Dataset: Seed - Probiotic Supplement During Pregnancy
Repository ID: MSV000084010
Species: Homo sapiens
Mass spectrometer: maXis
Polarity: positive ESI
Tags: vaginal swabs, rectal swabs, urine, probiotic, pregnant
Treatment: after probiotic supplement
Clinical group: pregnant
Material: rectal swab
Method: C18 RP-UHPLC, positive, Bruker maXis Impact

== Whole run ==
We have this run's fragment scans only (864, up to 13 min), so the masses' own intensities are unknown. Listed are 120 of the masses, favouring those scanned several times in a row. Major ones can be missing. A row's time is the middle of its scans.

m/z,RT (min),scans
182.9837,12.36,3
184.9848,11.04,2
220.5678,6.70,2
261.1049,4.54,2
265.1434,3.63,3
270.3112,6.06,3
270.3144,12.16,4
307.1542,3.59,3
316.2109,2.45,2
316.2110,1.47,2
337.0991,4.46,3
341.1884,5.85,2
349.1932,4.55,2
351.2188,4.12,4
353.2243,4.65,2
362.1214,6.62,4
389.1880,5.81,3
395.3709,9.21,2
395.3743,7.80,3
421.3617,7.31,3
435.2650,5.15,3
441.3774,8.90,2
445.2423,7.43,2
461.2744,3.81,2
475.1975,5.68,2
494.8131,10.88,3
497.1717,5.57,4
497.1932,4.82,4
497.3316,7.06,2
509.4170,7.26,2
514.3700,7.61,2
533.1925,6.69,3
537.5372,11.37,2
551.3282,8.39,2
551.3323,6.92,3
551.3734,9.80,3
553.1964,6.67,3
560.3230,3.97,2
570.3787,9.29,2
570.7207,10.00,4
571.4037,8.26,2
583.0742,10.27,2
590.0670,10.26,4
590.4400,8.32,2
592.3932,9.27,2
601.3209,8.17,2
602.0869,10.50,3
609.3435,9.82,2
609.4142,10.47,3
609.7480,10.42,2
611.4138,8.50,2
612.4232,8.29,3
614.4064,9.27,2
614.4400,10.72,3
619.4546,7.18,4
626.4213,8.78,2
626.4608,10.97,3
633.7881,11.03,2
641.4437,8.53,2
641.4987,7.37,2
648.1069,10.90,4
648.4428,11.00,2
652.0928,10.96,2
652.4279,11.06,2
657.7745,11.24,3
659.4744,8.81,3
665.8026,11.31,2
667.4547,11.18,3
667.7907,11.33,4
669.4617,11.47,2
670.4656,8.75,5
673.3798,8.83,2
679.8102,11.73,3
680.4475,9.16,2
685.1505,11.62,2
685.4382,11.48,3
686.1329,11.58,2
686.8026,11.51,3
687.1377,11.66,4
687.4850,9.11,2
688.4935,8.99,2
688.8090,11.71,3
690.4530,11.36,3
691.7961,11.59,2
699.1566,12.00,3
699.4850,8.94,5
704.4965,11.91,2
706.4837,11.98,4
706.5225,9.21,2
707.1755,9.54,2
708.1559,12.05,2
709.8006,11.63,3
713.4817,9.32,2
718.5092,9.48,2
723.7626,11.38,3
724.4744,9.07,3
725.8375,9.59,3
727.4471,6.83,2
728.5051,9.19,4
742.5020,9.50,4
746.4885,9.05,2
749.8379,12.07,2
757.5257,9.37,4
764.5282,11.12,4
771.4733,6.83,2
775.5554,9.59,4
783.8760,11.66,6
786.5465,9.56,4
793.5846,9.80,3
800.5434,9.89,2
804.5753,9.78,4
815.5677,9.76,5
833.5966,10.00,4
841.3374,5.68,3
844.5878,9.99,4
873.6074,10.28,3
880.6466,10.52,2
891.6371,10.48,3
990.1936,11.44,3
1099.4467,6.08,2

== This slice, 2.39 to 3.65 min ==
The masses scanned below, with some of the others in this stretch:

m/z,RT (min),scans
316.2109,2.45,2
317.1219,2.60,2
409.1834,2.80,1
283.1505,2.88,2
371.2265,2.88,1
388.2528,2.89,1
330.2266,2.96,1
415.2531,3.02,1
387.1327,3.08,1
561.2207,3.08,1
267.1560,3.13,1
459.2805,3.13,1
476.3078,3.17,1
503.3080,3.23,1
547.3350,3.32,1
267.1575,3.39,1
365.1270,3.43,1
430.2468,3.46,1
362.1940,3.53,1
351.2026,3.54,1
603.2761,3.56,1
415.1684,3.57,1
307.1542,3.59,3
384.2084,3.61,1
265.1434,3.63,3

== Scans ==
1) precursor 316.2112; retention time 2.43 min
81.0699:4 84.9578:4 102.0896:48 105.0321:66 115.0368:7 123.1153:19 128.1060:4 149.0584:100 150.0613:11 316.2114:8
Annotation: Tentatively the lipid CAR 9:1;O (C16H29NO5, [M+H]+). This scan alone may not settle the call.
Fragment ions: 102.0896 C5H12NO+ | 105.0321 C7H5O+ | 123.1153 C9H15+ | 149.0584 C9H9O2+ | 316.2114 C16H30NO5+ precursor

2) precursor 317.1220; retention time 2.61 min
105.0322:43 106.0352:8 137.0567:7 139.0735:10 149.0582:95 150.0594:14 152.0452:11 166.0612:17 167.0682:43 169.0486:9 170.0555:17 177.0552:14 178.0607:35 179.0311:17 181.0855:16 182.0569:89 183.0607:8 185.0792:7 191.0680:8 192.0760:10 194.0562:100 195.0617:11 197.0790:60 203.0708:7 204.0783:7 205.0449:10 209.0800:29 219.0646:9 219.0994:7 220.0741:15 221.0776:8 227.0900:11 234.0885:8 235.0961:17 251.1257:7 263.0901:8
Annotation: Likely formula C14H20O8 ([M+H]+, ion C14H21O8+). This scan alone may not settle the call.
Fragment ions: 105.0322 C7H5O+ | 149.0582 C9H9O2+ | 169.0486 C8H9O4+ | 181.0855 C10H13O3+ | 185.0792 C9H13O4+ | 197.0790 C10H13O4+ | 203.0708 C12H11O3+ | 209.0800 C11H13O4+ | 219.0646 C12H11O4+ | 219.0994 C13H15O3+ | 227.0900 C11H15O5+ loss of C3H6O3 | 235.0961 C13H15O4+ | 263.0901 C14H15O5+ loss of 3 H2O

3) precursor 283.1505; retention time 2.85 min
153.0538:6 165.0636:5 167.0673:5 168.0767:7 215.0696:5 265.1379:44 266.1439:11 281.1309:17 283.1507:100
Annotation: Best ion formula, uncertain: C13H24NaO5+. This scan alone may not settle the call.

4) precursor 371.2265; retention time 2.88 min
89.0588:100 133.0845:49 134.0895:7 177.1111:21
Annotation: Best structure, with high confidence: Octaethylene glycol, OCCOCCOCCOCCOCCOCCOCCOCCO (C16H34O9, [M+H]+).
Structure candidates for C16H34O9 [M+H]+, most likely first: 0.92 Octaethylene glycol, OCCOCCOCCOCCOCCOCCOCCOCCO | 0.08 none of these
Fragment ions: 89.0588 C4H9O2+ (*CCOCCO) | 133.0845 C6H13O3+ (*CCOCCOCCO) | 177.1111 C8H17O4+ (*CCOCCOCCOCCO)

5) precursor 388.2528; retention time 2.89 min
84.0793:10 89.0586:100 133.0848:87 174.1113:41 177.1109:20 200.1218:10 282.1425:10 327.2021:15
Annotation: Appears at about the same time as scan 4, and the two masses fit one molecule, C16H34O9, as [M+H]+ there and [M+NH4]+ here. The ion is then C16H38NO9+.
Fragment ions: 89.0586 C4H9O2+ | 133.0848 C6H13O3+ | 174.1113 C8H16NO3+ | 177.1109 C8H17O4+ | 327.2021 C14H31O8+ loss of C2H7NO

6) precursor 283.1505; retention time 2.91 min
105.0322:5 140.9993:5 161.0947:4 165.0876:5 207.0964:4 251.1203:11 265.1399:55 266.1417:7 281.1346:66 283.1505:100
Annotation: Best ion formula, uncertain: C13H24NaO5+.

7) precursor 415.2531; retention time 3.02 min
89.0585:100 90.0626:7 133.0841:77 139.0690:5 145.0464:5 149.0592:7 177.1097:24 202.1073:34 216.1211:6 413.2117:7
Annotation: The ion is C18H39O10+. This scan alone may not settle the call. Some main peaks are unassigned, so the spectrum may be mixed.

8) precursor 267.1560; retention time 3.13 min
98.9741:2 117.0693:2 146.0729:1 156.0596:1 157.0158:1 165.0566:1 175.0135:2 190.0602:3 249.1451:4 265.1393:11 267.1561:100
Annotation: Best ion formula, uncertain: C13H24NaO4+. This scan alone may not settle the call.

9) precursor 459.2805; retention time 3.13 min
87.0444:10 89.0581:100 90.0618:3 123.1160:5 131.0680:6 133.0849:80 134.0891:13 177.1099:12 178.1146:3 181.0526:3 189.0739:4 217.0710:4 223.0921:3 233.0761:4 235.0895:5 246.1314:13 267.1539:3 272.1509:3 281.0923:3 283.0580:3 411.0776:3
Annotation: Likely decaethylene glycol, OCCOCCOCCOCCOCCOCCOCCOCCOCCOCCO (C20H42O11, [M+H]+). Class: Organooxygen compounds. This scan alone may not settle the call.
Structure candidates for C20H42O11 [M+H]+, most likely first: 0.79 decaethylene glycol, OCCOCCOCCOCCOCCOCCOCCOCCOCCOCCO | 0.21 none of these
Fragment ions: 87.0444 C4H7O2+ | 89.0581 C4H9O2+ (*CCOCCO) | 123.1160 C9H15+ | 133.0849 C6H13O3+ (*CCOCCOCCO) | 217.0710 C9H13O6+

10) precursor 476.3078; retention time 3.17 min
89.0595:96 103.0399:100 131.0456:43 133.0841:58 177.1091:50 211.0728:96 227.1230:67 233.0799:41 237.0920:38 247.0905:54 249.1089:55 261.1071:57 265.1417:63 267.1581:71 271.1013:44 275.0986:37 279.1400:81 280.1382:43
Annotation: Elutes with scan 9, and the two masses fit one molecule, C20H42O11, as [M+H]+ there and [M+NH4]+ here. So this ion is probably C20H46NO11+.

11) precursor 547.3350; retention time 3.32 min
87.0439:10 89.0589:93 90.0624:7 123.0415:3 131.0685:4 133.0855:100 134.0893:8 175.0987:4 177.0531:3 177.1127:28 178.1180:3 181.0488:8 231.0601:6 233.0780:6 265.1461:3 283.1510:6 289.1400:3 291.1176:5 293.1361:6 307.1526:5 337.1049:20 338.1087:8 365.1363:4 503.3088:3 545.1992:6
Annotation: Likely dodecaethylene glycol, OCCOCCOCCOCCOCCOCCOCCOCCOCCOCCOCCOCCO (C24H50O13, [M+H]+).
Structure candidates for C24H50O13 [M+H]+, most likely first: 0.77 dodecaethylene glycol, OCCOCCOCCOCCOCCOCCOCCOCCOCCOCCOCCOCCO | 0.23 none of these
Fragment ions: 87.0439 C4H7O2+ | 89.0589 C4H9O2+ (*CCOCCO) | 133.0855 C6H13O3+ (*CCOCCOCCO) | 175.0987 C8H15O4+ | 177.1127 C8H17O4+ (*CCOCCOCCOCCO) | 181.0488 C9H9O4+ | 283.1510 C22H19+

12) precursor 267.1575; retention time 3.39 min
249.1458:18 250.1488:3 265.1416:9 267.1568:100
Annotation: Tentatively Brassylic acid, O=C(O)CCCCCCCCCCCC(=O)O or a related isomer (C13H24O4, [M+Na]+).
Structure candidates for C13H24O4 [M+Na]+, most likely first: 0.41 Brassylic acid, O=C(O)CCCCCCCCCCCC(=O)O | 0.03 7-Megastigmene-3,5,6,9-tetraol, CC(O)C=CC1(O)C(C)(C)CC(O)CC1(C)O | 0.56 none of these
Fragment ions: 249.1458 C13H22NaO3+ loss of H2O | 267.1568 C13H24NaO4+ precursor

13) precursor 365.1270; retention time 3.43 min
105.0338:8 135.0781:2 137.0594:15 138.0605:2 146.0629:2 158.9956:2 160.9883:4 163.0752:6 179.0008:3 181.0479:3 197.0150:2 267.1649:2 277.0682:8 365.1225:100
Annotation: Candidate ion formulas, none certain: C16H21N4O4S+, score 0.12.

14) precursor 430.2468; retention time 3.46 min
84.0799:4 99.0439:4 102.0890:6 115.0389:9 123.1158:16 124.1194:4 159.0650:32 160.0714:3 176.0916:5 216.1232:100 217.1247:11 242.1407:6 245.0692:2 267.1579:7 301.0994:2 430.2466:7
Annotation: Likely COC(=O)CCC(=O)OCCN1C(C)(C)CC(OC(=O)CCC(=O)OC)CC1(C)C (C21H35NO8, [M+H]+). Class: Carboxylic acids and derivatives.
Structure candidates for C21H35NO8 [M+H]+, most likely first: 0.78 COC(=O)CCC(=O)OCCN1C(C)(C)CC(OC(=O)CCC(=O)OC)CC1(C)C | 0.22 none of these
Fragment ions: 84.0799 C5H10N+ tetrahydropyridinium (piperidine type) | 99.0439 C5H7O2+ | 115.0389 C5H7O3+ (*C(=O)CCC(=O)OC) | 123.1158 C9H15+ | 159.0650 C7H11O4+ (*CCOC(=O)CCC(=O)OC) | 176.0916 C7H14NO4+ | 216.1232 C10H18NO4+ | 242.1407 C12H20NO4+ | 267.1579 C15H23O4+ | 430.2466 C21H36NO8+ precursor

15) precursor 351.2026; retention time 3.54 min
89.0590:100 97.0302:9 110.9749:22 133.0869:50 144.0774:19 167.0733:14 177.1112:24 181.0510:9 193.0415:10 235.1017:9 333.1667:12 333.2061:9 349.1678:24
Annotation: Small ions: 97.0302 C5H5O2+, 89.0590 C4H9O2+.

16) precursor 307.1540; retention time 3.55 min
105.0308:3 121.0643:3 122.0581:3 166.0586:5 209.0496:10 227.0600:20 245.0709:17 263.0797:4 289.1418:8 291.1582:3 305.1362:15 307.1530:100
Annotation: Likely formula C15H24O5 ([M+Na]+, ion C15H24NaO5+).

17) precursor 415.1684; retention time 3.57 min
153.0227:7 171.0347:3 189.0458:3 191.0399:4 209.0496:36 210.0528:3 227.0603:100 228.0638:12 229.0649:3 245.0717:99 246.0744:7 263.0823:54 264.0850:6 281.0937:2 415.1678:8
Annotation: Likely metal adduct ion. This scan alone may not settle the call.

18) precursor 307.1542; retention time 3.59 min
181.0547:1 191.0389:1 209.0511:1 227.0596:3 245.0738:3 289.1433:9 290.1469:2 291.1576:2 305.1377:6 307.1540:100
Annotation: Likely formula C15H24O5 ([M+Na]+, ion C15H24NaO5+).

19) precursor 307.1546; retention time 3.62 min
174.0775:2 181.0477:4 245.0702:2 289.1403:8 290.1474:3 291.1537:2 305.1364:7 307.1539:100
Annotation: Best ion formula, uncertain: C15H24NaO5+. This scan alone may not settle the call.
Fragment ions: 289.1403 C15H22NaO4+ loss of H2O | 307.1539 C15H24NaO5+ precursor

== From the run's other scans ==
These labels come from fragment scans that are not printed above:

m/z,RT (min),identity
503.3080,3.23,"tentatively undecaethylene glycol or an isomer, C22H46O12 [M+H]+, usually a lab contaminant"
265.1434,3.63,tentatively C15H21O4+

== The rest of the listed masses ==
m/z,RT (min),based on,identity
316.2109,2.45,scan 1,"tentatively CAR 9:1;O, C16H29NO5 [M+H]+"
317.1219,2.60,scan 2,probably C14H20O8 [M+H]+
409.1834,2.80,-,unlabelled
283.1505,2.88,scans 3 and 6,tentatively C13H24NaO5+
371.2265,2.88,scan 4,"Octaethylene glycol, C16H34O9 [M+H]+, usually a lab contaminant"
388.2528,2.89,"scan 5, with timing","probably [M+NH4]+ of the molecule that gives 371.2265 (Octaethylene glycol), usually a lab contaminant"
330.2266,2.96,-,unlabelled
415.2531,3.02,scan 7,"probably C18H39O10+ (the spectrum may be mixed), in a PEG-type series, so probably a contaminant"
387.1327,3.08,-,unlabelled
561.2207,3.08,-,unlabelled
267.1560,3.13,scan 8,tentatively C13H24NaO4+
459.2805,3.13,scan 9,"likely decaethylene glycol, C20H42O11 [M+H]+, usually a lab contaminant"
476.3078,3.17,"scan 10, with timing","probably [M+NH4]+ of the molecule that gives 459.2805 (likely decaethylene glycol), usually a lab contaminant"
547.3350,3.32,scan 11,"likely dodecaethylene glycol, C24H50O13 [M+H]+, usually a lab contaminant"
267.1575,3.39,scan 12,"tentatively Brassylic acid or an isomer, C13H24O4 [M+Na]+, usually a lab contaminant"
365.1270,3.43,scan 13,unlabelled
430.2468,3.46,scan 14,"likely COC(=O)CCC(=O)OCCN1C(C)(C)CC(OC(=O)CCC(=O)OC)CC1(C)C, C21H35NO8 [M+H]+, usually a lab contaminant"
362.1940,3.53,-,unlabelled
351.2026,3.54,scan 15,unlabelled
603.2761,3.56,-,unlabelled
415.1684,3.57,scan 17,probably a metal adduct ion
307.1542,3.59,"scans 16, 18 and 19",probably C15H24O5 [M+Na]+
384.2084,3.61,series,"likely a PEG-type polymer or detergent, one of a series with steps of C2H4O"

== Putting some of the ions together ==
- At 2.88 min, 2 masses probably come from one molecule, Octaethylene glycol (C16H34O9), usually a lab contaminant: 371.2265 [M+H]+ and 388.2528 [M+NH4]+.
- At 3.13 min, 2 masses probably come from one molecule, likely decaethylene glycol (C20H42O11), usually a lab contaminant: 459.2805 [M+H]+ and 476.3078 [M+NH4]+.